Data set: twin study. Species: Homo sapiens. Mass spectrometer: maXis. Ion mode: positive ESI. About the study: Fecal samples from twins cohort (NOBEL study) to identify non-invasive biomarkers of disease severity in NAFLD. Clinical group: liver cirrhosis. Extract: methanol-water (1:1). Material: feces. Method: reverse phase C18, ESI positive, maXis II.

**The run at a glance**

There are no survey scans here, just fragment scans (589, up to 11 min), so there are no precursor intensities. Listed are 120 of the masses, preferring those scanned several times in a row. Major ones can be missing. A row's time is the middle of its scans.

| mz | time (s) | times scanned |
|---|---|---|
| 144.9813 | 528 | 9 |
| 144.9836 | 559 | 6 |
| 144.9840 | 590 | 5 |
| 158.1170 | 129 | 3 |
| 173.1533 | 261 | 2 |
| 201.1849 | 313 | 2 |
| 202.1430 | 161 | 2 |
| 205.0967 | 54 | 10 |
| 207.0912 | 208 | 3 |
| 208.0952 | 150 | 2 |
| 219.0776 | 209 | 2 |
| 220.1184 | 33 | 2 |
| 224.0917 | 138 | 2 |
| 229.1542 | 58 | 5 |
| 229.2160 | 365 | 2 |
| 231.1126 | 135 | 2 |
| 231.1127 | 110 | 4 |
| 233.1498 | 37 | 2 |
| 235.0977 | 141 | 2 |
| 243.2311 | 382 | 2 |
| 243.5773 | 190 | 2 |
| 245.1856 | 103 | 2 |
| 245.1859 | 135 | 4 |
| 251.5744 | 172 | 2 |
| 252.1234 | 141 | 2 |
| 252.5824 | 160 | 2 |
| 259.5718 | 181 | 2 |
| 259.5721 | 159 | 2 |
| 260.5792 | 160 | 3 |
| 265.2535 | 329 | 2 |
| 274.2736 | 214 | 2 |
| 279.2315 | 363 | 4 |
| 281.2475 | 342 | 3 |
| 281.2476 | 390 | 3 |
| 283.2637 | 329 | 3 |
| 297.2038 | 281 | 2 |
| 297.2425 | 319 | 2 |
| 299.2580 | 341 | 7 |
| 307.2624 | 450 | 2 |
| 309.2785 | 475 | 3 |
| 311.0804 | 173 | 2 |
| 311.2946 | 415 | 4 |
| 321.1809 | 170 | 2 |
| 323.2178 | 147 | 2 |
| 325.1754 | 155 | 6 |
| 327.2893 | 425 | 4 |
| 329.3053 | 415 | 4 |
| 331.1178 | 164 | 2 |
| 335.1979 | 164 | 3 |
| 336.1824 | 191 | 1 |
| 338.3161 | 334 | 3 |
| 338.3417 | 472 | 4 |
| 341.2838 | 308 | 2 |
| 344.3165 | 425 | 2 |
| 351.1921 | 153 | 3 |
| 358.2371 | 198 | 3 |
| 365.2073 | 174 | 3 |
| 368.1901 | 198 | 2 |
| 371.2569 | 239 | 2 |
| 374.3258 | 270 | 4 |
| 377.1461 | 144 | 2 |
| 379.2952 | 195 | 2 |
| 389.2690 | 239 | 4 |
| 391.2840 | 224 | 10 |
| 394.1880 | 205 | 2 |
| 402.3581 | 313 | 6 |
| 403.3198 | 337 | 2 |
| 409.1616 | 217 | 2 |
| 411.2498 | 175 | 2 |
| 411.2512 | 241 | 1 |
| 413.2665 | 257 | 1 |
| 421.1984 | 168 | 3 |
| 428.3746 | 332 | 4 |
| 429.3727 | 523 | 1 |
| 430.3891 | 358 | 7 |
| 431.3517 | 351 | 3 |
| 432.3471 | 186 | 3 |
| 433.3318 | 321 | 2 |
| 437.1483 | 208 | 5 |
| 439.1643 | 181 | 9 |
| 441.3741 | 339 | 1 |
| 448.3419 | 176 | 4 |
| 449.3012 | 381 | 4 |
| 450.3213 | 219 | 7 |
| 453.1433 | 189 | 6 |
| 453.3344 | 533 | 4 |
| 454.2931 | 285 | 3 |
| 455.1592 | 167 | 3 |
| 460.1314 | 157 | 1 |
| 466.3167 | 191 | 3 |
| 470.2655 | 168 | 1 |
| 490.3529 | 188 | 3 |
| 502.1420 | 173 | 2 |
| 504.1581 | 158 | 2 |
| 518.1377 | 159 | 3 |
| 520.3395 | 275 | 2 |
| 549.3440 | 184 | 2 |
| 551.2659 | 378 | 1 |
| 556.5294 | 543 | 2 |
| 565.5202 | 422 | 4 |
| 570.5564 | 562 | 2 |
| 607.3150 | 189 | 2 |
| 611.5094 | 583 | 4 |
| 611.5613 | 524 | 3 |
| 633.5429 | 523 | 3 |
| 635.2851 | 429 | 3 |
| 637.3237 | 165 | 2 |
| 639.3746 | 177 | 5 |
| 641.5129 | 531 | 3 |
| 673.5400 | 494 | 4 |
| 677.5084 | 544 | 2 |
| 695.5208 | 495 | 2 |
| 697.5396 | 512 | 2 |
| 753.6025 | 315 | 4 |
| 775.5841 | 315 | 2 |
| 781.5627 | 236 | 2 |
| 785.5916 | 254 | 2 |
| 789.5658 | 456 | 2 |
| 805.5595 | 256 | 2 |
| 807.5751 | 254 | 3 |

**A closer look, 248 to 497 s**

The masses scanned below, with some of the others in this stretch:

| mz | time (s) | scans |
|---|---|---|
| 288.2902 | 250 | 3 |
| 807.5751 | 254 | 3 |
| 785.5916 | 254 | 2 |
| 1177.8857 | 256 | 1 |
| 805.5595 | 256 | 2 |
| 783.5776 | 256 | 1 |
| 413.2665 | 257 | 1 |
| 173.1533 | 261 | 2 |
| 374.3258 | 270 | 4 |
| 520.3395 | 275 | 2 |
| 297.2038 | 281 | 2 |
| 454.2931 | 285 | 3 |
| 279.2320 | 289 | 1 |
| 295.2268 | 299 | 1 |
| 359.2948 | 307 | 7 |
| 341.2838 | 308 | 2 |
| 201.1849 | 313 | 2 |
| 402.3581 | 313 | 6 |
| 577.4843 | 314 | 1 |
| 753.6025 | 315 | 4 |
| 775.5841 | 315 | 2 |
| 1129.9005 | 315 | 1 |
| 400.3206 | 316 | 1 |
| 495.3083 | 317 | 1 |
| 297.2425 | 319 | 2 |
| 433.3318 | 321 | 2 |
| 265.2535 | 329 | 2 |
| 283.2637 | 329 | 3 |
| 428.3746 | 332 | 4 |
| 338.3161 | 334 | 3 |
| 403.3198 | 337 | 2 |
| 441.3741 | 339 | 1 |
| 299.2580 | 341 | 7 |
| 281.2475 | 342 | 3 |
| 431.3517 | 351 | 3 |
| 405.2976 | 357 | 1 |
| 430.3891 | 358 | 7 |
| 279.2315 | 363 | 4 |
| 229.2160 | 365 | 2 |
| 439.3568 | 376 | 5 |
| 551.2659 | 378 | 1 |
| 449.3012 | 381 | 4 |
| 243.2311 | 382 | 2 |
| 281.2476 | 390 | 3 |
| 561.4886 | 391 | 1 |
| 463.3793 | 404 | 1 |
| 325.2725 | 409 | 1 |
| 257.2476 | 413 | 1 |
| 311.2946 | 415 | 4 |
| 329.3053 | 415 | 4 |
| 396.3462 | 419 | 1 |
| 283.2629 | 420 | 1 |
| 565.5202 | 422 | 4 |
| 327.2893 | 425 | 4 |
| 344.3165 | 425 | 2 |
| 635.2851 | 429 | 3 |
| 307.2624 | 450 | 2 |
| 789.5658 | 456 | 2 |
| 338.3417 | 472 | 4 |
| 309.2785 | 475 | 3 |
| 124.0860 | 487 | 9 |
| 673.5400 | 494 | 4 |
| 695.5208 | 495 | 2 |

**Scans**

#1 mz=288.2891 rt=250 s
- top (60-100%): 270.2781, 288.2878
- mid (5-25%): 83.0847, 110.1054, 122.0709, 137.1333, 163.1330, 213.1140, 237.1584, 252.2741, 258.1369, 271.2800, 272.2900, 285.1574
Likely formula C17H37NO2 ([M+H]+, ion C17H38NO2+).
Fragment ions: m/z 83.0847 C6H11+; m/z 270.2781 C17H36NO+ (loss of H2O); m/z 288.2878 C17H38NO2+ precursor

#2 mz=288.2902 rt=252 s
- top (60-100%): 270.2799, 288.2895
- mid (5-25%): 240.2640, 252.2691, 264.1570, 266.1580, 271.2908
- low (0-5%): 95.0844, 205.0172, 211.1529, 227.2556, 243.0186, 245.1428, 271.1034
Likely formula C17H37NO2 ([M+H]+, ion C17H38NO2+).
Fragment ions: m/z 95.0844 C7H11+; m/z 252.2691 C17H34N+ (loss of 2 H2O); m/z 270.2799 C17H36NO+ (loss of H2O); m/z 288.2895 C17H38NO2+ precursor

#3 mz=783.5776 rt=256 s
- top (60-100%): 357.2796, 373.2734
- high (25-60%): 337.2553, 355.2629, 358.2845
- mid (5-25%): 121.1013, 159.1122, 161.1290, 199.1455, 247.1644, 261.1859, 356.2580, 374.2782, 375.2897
[M+H]+ of C48H78O8; a weak lead is CC(CCC(=O)O)C1CCC2C3C(O)CC4CC(OC(=O)CCC(C)C5CCC6C7C(O)CC8CC(O)CCC8(C)C7CC(O)C56C)CCC4(C)C3CCC12C or something close to it.
Structure candidates for C48H78O8 [M+H]+, most likely first: CC(CCC(=O)O)C1CCC2C3C(O)CC4CC(OC(=O)CCC(C)C5CCC6C7C(O)CC8CC(O)CCC8(C)C7CC(O)C56C)CCC4(C)C3CCC12C 38%; CC(CCC(=O)OC1CCC2(C)C(C1)CC(O)C1C2CC(O)C2(C)C(C(C)CCC(=O)O)CCC12)C1CCC2C3CCC4CC(O)CCC4(C)C3CC(O)C12C 10%; CC(CCC(=O)OC1CCC2(C)C(C1)CC(O)C1C2CC(O)C2(C)C(C(C)CCC(=O)O)CCC12)C1CCC2C3C(O)CC4CC(O)CCC4(C)C3CCC12C 7%; not listed 45%
Fragment ions: m/z 121.1013 C9H13+; m/z 337.2553 C17H37O6+; m/z 355.2629 C24H35O2+; m/z 357.2796 C24H37O2+; m/z 373.2734 C24H37O3+; m/z 375.2897 C24H39O3+

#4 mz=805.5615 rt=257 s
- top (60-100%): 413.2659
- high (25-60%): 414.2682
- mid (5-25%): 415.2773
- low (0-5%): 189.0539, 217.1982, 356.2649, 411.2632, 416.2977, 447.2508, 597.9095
Appears at about the same time as scan 3, and together they fit one molecule, C48H78O8, as [M+H]+ there and [M+Na]+ here. [M+Na]+ of C48H78O8; a weak lead is CC(CCC(=O)O)C1CCC2C3C(O)CC4CC(OC(=O)CCC(C)C5CCC6C7C(O)CC8CC(O)CCC8(C)C7CC(O)C56C)CCC4(C)C3CCC12C or something close to it. This ion alone may not settle the call.
Fragment ions: m/z 447.2508 C27H36NaO4+

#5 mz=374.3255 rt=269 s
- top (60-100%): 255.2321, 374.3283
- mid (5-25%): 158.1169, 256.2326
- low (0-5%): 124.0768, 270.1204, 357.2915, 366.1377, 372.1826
Tentative formulas, best first: C21H44NO4+ 0.40.

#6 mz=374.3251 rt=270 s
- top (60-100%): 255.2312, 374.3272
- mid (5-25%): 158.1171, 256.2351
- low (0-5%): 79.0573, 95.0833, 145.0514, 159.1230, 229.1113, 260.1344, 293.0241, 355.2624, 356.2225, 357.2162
Tentative composition C21H44NO4+. This scan alone may not settle the call.
Fragment ions: m/z 158.1171 C8H16NO2+; m/z 255.2312 C16H31O2+ (loss of C5H13NO2); m/z 374.3272 C21H44NO4+ precursor

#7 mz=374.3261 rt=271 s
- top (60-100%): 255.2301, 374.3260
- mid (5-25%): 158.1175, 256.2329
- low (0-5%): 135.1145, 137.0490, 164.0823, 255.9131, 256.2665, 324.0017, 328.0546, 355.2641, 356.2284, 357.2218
Tentative composition C21H44NO4+.
Structure candidates, most likely first: bis(2-hydroxyethyl)-methyl-(2-tetradecanoyloxyethyl)azanium, CCCCCCCCCCCCCC(=O)OCC[N+](C)(CCO)CCO as [M]+ 7%; 11-decoxy-11-oxoundecanoic acid, CCCCCCCCCCOC(=O)CCCCCCCCCC(=O)O as [M+NH4]+ 7%; 3-heptanoyloxytetradecanoic acid, CCCCCCCCCCCC(CC(=O)O)OC(=O)CCCCCC as [M+NH4]+ 4%; not listed 82%
Fragment ions: m/z 158.1175 C8H16NO2+; m/z 255.2301 C16H31O2+ (loss of C5H13NO2); m/z 374.3260 C21H44NO4+ precursor

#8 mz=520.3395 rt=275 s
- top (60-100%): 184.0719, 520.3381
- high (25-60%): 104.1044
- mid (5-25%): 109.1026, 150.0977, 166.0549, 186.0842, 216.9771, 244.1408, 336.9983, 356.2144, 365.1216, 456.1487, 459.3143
A weak lead: LPC 18:2, C26H50NO7P, [M+H]+.

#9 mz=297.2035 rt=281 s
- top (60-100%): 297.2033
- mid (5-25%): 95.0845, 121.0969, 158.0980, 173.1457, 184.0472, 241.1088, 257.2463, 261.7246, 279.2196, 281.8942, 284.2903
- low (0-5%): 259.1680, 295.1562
The ion is C15H30NaO4+. This ion alone may not settle the call.

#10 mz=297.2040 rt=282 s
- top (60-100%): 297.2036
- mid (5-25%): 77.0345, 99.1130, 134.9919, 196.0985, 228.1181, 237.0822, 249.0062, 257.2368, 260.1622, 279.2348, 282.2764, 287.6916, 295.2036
The ion is C15H30NaO4+. This ion alone may not settle the call.

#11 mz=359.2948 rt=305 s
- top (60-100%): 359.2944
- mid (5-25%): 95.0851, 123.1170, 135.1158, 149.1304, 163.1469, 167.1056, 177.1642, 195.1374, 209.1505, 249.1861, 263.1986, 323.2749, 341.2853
Tentatively Lithocholic acid, CC(CCC(=O)O)C1CCC2C3CCC4CC(O)CCC4(C)C3CCC12C (C24H40O3, [M+H-H2O]+). Likely class: Steroids and steroid derivatives.
Structure candidates for C24H40O3 [M+H-H2O]+, most likely first: Lithocholic acid, CC(CCC(=O)O)C1CCC2C3CCC4CC(O)CCC4(C)C3CCC12C 51%; CC(CCC(=O)O)C1CCC2C3CCC4(O)CCCCC4(C)C3CCC12C 4%; CC(CCC(=O)O)C1CCC2C3CCC4CCCC(O)C4(C)C3CCC12C 4%; not listed 41%
Fragment ions: m/z 95.0851 C7H11+; m/z 123.1170 C9H15+; m/z 135.1158 C10H15+; m/z 163.1469 C12H19+ (loss of C12H20O2); m/z 167.1056 C10H15O2+ (loss of C14H24); m/z 177.1642 C13H21+ (loss of C11H18O2); m/z 195.1374 C12H19O2+ (loss of C12H20); m/z 263.1986 C17H27O2+ (loss of C7H12); m/z 359.2944 C24H39O2+ precursor

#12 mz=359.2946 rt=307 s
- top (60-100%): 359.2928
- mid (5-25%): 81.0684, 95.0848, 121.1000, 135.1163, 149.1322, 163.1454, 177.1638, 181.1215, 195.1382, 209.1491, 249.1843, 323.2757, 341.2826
Tentatively Lithocholic acid, CC(CCC(=O)O)C1CCC2C3CCC4CC(O)CCC4(C)C3CCC12C (C24H40O3, [M+H-H2O]+). Likely class: Steroids and steroid derivatives.
Structure candidates for C24H40O3 [M+H-H2O]+, most likely first: Lithocholic acid, CC(CCC(=O)O)C1CCC2C3CCC4CC(O)CCC4(C)C3CCC12C 52%; CC(CCC(=O)O)C1CCC2C3CCC4(O)CCCCC4(C)C3CCC12C 4%; CC(CCC(=O)O)C1CCC2C3CCC4CCCC(O)C4(C)C3CCC12C 4%; not listed 40%
Fragment ions: m/z 95.0848 C7H11+; m/z 121.1000 C9H13+; m/z 135.1163 C10H15+; m/z 149.1322 C11H17+; m/z 177.1638 C13H21+ (loss of C11H18O2); m/z 181.1215 C11H17O2+ (loss of C13H22); m/z 195.1382 C12H19O2+ (loss of C12H20); m/z 249.1843 C16H25O2+ (loss of C8H14); m/z 341.2826 C24H37O+ (loss of H2O); m/z 359.2928 C24H39O2+ precursor

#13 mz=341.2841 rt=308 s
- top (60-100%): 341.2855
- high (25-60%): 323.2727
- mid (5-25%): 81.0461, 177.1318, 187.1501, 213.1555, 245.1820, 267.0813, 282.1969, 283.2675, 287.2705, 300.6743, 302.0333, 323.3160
Losses from the precursor: H2O to 323.2727. Tentative formulas, best first: C24H37O+ 0.89. Under C24H37O+: assigned ions: 323.2727 C24H35+, 287.2705 C21H35+.

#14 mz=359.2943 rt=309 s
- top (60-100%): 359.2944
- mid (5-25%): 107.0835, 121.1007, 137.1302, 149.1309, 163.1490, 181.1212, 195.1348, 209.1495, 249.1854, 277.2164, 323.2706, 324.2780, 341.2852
Tentatively Lithocholic acid, CC(CCC(=O)O)C1CCC2C3CCC4CC(O)CCC4(C)C3CCC12C (C24H40O3, [M+H-H2O]+).

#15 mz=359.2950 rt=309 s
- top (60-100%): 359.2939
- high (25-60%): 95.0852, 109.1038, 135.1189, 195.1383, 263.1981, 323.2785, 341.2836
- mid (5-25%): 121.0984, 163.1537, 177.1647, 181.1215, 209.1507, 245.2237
[M+H-H2O]+ of C24H40O3; a weak lead is Lithocholic acid, CC(CCC(=O)O)C1CCC2C3CCC4CC(O)CCC4(C)C3CCC12C or something close to it.

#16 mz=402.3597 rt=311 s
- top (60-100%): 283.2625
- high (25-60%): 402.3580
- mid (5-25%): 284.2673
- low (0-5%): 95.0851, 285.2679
[M]+ of C23H48NO4; a weak lead is 2-hexadecanoyloxyethyl-bis(2-hydroxyethyl)-methylazanium, CCCCCCCCCCCCCCCC(=O)OCC[N+](C)(CCO)CCO or something close to it.
Fragment ions: m/z 95.0851 C7H11+; m/z 283.2625 C18H35O2+ (loss of C5H13NO2); m/z 402.3580 C23H48NO4+ precursor

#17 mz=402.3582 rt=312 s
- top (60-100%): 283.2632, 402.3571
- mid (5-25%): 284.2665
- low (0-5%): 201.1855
[M]+ of C23H48NO4; probably 2-hexadecanoyloxyethyl-bis(2-hydroxyethyl)-methylazanium, CCCCCCCCCCCCCCCC(=O)OCC[N+](C)(CCO)CCO or a near isomer.
Fragment ions: m/z 283.2632 C18H35O2+ (loss of C5H13NO2); m/z 402.3571 C23H48NO4+ precursor

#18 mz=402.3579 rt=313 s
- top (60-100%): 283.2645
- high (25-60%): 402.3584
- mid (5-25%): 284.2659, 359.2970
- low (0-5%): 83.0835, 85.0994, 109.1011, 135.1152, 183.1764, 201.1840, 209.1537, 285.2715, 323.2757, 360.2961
The ion is C23H48NO4+. This scan alone may not settle the call.

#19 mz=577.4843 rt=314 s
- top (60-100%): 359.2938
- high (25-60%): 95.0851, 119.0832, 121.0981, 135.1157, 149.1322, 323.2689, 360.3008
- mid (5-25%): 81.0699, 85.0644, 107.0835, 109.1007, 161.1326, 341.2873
Low-mass fragments fit 161.1326 C12H17+, 149.1322 C11H17+, 135.1157 C10H15+, 109.1007 C8H13+, 95.0851 C7H11+, 81.0699 C6H9+.

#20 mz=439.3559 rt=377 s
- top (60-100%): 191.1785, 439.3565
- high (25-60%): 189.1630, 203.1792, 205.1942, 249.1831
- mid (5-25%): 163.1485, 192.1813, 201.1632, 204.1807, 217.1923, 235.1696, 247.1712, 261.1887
The ion is C30H47O2+. Likely class: Prenol lipids.
Fragment ions: m/z 163.1485 C12H19+; m/z 189.1630 C14H21+; m/z 191.1785 C14H23+; m/z 201.1632 C15H21+; m/z 203.1792 C15H23+; m/z 205.1942 C15H25+; m/z 235.1696 C15H23O2+; m/z 249.1831 C16H25O2+ (loss of C14H22); m/z 439.3565 C30H47O2+ precursor

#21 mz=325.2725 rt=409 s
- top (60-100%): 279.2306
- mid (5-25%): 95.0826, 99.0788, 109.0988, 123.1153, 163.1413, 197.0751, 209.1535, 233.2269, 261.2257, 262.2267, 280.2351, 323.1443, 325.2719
The ion is C20H37O3+.
Fragment ions: m/z 209.1535 C13H21O2+ (loss of C7H16O); m/z 233.2269 C17H29+ (loss of C3H8O3); m/z 262.2267 C18H30O+•; m/z 279.2306 C18H31O2+ (loss of C2H6O); m/z 325.2719 C20H37O3+ precursor

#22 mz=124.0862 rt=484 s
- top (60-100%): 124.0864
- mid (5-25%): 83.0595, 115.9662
The ion is C6H10N3+. This scan alone may not settle the call.
Fragment ions: m/z 83.0595 C4H7N2+ (loss of C2H3N); m/z 124.0864 C6H10N3+ precursor

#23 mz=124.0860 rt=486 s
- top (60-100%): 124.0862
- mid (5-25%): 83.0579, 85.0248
Tentative composition C6H10N3+. This scan alone may not settle the call.

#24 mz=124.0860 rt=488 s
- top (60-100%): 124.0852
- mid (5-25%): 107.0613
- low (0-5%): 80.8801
The ion is C6H10N3+. This scan alone may not settle the call.

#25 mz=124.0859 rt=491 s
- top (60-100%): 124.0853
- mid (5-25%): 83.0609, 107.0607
The ion is C6H10N3+. Likely class: Diazines. This scan alone may not settle the call.
Fragment ions: m/z 83.0609 C4H7N2+ (loss of C2H3N); m/z 107.0607 C6H7N2+ (loss of NH3); m/z 124.0853 C6H10N3+ precursor

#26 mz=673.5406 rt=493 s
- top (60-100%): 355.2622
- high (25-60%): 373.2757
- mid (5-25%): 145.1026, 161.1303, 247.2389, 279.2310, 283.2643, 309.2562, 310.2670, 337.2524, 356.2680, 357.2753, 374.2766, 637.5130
[M+H]+ of C42H72O6; a weak lead is CCCCCCCCC=CCCCCCCCC(=O)OC1CCC2(C)C(C1)CC(O)C1C2CC(O)C2(C)C(C(C)CCC(=O)O)CCC12 or something close to it. Likely class: Steroids and steroid derivatives.
Fragment ions: m/z 279.2310 C18H31O2+; m/z 309.2562 C23H33+; m/z 337.2524 C24H33O+; m/z 355.2622 C24H35O2+; m/z 357.2753 C24H37O2+; m/z 637.5130 C42H69O4+ (loss of 2 H2O)

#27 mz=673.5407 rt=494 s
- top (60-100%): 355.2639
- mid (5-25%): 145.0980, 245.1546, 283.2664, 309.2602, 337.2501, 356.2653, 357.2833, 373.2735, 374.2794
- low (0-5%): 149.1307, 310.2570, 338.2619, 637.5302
Likely formula C42H72O6 ([M+H]+, ion C42H73O6+). Likely class: Steroids and steroid derivatives. This scan alone may not settle the call.
Structure candidates for C42H72O6 [M+H]+, most likely first: CCCCCCC(O)CCCCCCCCCCC(=O)OC1CCC2(C)C(CCC3C2CC(=O)C2(C)C(C(C)CCC(=O)O)CCC32)C1 (in silico) 5%; CCCCCCCCC=CCCCCCCCC(=O)OC1CCC2(C)C(C1)CC(O)C1C2CC(O)C2(C)C(C(C)CCC(=O)O)CCC12 3%; CCCCCCC(O)CCCCCCCCCCC(=O)OC1CCC2(C)C(C1)C(=O)CC1C2CCC2(C)C(C(C)CCC(=O)O)CCC12 (in silico) 3%; not listed 89%
Fragment ions: m/z 337.2501 C24H33O+; m/z 355.2639 C24H35O2+; m/z 373.2735 C24H37O3+

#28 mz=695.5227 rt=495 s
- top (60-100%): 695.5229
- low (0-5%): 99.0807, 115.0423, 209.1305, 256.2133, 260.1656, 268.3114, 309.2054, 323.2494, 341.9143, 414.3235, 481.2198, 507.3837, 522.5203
Elutes with scan 26, and together they fit one molecule, C42H72O6, as [M+H]+ there and [M+Na]+ here. The ion is then C42H72NaO6+.

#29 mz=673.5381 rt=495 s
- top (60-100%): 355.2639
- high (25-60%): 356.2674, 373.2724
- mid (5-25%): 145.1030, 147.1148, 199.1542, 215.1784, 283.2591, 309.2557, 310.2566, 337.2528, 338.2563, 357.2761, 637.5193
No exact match. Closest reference: *OC1CCC2(C)C(C1)CC(O)C1C2CC(O)C2(C)C(C(C)CCC(=O)O)CCC12 with * = one 18:3 acyl chain ([M+H]+ 669.5089), shifted by +4.0313 (+H4). Formula C42H72O6, [M+H]+. The formula is firmer than the structure.
Fragment ions: m/z 215.1784 C16H23+; m/z 337.2528 C24H33O+; m/z 355.2639 C24H35O2+; m/z 357.2761 C24H37O2+; m/z 373.2724 C24H37O3+; m/z 637.5193 C42H69O4+ (loss of 2 H2O)

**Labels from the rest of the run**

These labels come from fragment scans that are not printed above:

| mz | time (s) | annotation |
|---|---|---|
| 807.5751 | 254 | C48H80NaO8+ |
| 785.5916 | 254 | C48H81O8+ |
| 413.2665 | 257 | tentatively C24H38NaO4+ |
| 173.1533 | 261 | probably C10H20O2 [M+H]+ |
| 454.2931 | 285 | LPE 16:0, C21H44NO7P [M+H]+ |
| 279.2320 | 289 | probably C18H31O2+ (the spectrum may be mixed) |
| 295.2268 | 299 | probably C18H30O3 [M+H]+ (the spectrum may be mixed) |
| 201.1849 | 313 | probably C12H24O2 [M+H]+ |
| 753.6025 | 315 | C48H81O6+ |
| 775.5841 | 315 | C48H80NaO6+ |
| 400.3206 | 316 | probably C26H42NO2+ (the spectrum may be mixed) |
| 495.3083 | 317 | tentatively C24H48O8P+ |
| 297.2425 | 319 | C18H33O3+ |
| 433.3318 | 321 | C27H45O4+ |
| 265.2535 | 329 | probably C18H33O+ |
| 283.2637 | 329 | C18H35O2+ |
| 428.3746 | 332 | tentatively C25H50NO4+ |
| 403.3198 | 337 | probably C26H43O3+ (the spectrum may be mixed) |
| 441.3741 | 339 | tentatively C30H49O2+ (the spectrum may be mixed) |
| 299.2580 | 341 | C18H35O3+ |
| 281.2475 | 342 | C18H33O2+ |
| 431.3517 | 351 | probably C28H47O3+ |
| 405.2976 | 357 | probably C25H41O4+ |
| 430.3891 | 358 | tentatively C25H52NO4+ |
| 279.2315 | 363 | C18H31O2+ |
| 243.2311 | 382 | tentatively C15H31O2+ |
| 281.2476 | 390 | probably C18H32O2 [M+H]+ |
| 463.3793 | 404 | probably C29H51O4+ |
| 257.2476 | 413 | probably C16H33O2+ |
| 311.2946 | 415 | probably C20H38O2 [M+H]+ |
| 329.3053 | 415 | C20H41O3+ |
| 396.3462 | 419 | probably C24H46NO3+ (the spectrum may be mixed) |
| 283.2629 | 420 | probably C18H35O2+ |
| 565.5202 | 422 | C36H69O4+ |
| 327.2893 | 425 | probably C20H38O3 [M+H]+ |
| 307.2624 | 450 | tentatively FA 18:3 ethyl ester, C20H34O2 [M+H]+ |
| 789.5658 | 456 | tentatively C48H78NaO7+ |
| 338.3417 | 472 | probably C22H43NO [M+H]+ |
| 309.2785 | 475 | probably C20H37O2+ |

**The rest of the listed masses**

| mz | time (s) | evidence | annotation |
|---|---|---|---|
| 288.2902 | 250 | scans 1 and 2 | probably C17H37NO2 [M+H]+ |
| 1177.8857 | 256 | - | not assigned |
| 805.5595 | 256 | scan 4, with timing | probably [M+Na]+ of the molecule that gives 783.5776 (C48H78O8) |
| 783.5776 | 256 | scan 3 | tentatively CC(CCC(=O)O)C1CCC2C3C(O)CC4CC(OC(=O)CCC(C)C5CCC6C7C(O)CC8CC(O)CCC8(C)C7CC(O)C56C)CCC4(C)C3CCC12C or an isomer, C48H78O8 [M+H]+ |
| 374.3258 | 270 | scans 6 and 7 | tentatively C21H44NO4+ |
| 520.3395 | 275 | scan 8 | tentatively LPC 18:2, C26H50NO7P [M+H]+ |
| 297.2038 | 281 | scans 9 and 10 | probably C15H30NaO4+ |
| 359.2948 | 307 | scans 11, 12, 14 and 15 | tentatively Lithocholic acid, C24H40O3 [M+H-H2O]+ |
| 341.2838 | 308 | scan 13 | not assigned |
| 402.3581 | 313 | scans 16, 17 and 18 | likely 2-hexadecanoyloxyethyl-bis(2-hydroxyethyl)-methylazanium or an isomer, C23H48NO4 [M]+, usually a lab contaminant |
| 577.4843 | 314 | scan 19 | not assigned |
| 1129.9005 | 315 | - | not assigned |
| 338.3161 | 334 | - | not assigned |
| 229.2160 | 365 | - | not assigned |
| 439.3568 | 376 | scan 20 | C30H47O2+ |
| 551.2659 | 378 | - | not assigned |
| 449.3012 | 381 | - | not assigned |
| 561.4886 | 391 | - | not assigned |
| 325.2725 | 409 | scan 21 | C20H37O3+ |
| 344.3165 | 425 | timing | probably [M+NH4]+ of the molecule that gives 327.2893 (C20H38O3) |
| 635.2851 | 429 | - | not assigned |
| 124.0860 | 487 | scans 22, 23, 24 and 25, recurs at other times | probably C6H10N3+ (perhaps background, or a peak's tail) |
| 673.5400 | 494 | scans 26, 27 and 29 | tentatively CCCCCCCCC=CCCCCCCCC(=O)OC1CCC2(C)C(C1)CC(O)C1C2CC(O)C2(C)C(C(C)CCC(=O)O)CCC12 or an isomer, C42H72O6 [M+H]+ |
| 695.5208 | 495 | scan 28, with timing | probably [M+Na]+ of the molecule that gives 673.5400 (C42H72O6) |

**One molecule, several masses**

- At 256 s, 2 masses probably come from one molecule, tentatively CC(CCC(=O)O)C1CCC2C3C(O)CC4CC(OC(=O)CCC(C)C5CCC6C7C(O)CC8CC(O)CCC8(C)C7CC(O)C56C)CCC4(C)C3CCC12C or an isomer (C48H78O8): 783.5776 [M+H]+ and 805.5595 [M+Na]+.
- At 425 s, 2 masses probably come from one molecule, C20H38O3: 327.2893 [M+H]+ and 344.3165 [M+NH4]+.
- At 494 s, 2 masses probably come from one molecule, tentatively CCCCCCCCC=CCCCCCCCC(=O)OC1CCC2(C)C(C1)CC(O)C1C2CC(O)C2(C)C(C(C)CCC(=O)O)CCC12 or an isomer (C42H72O6): 673.5400 [M+H]+ and 695.5208 [M+Na]+.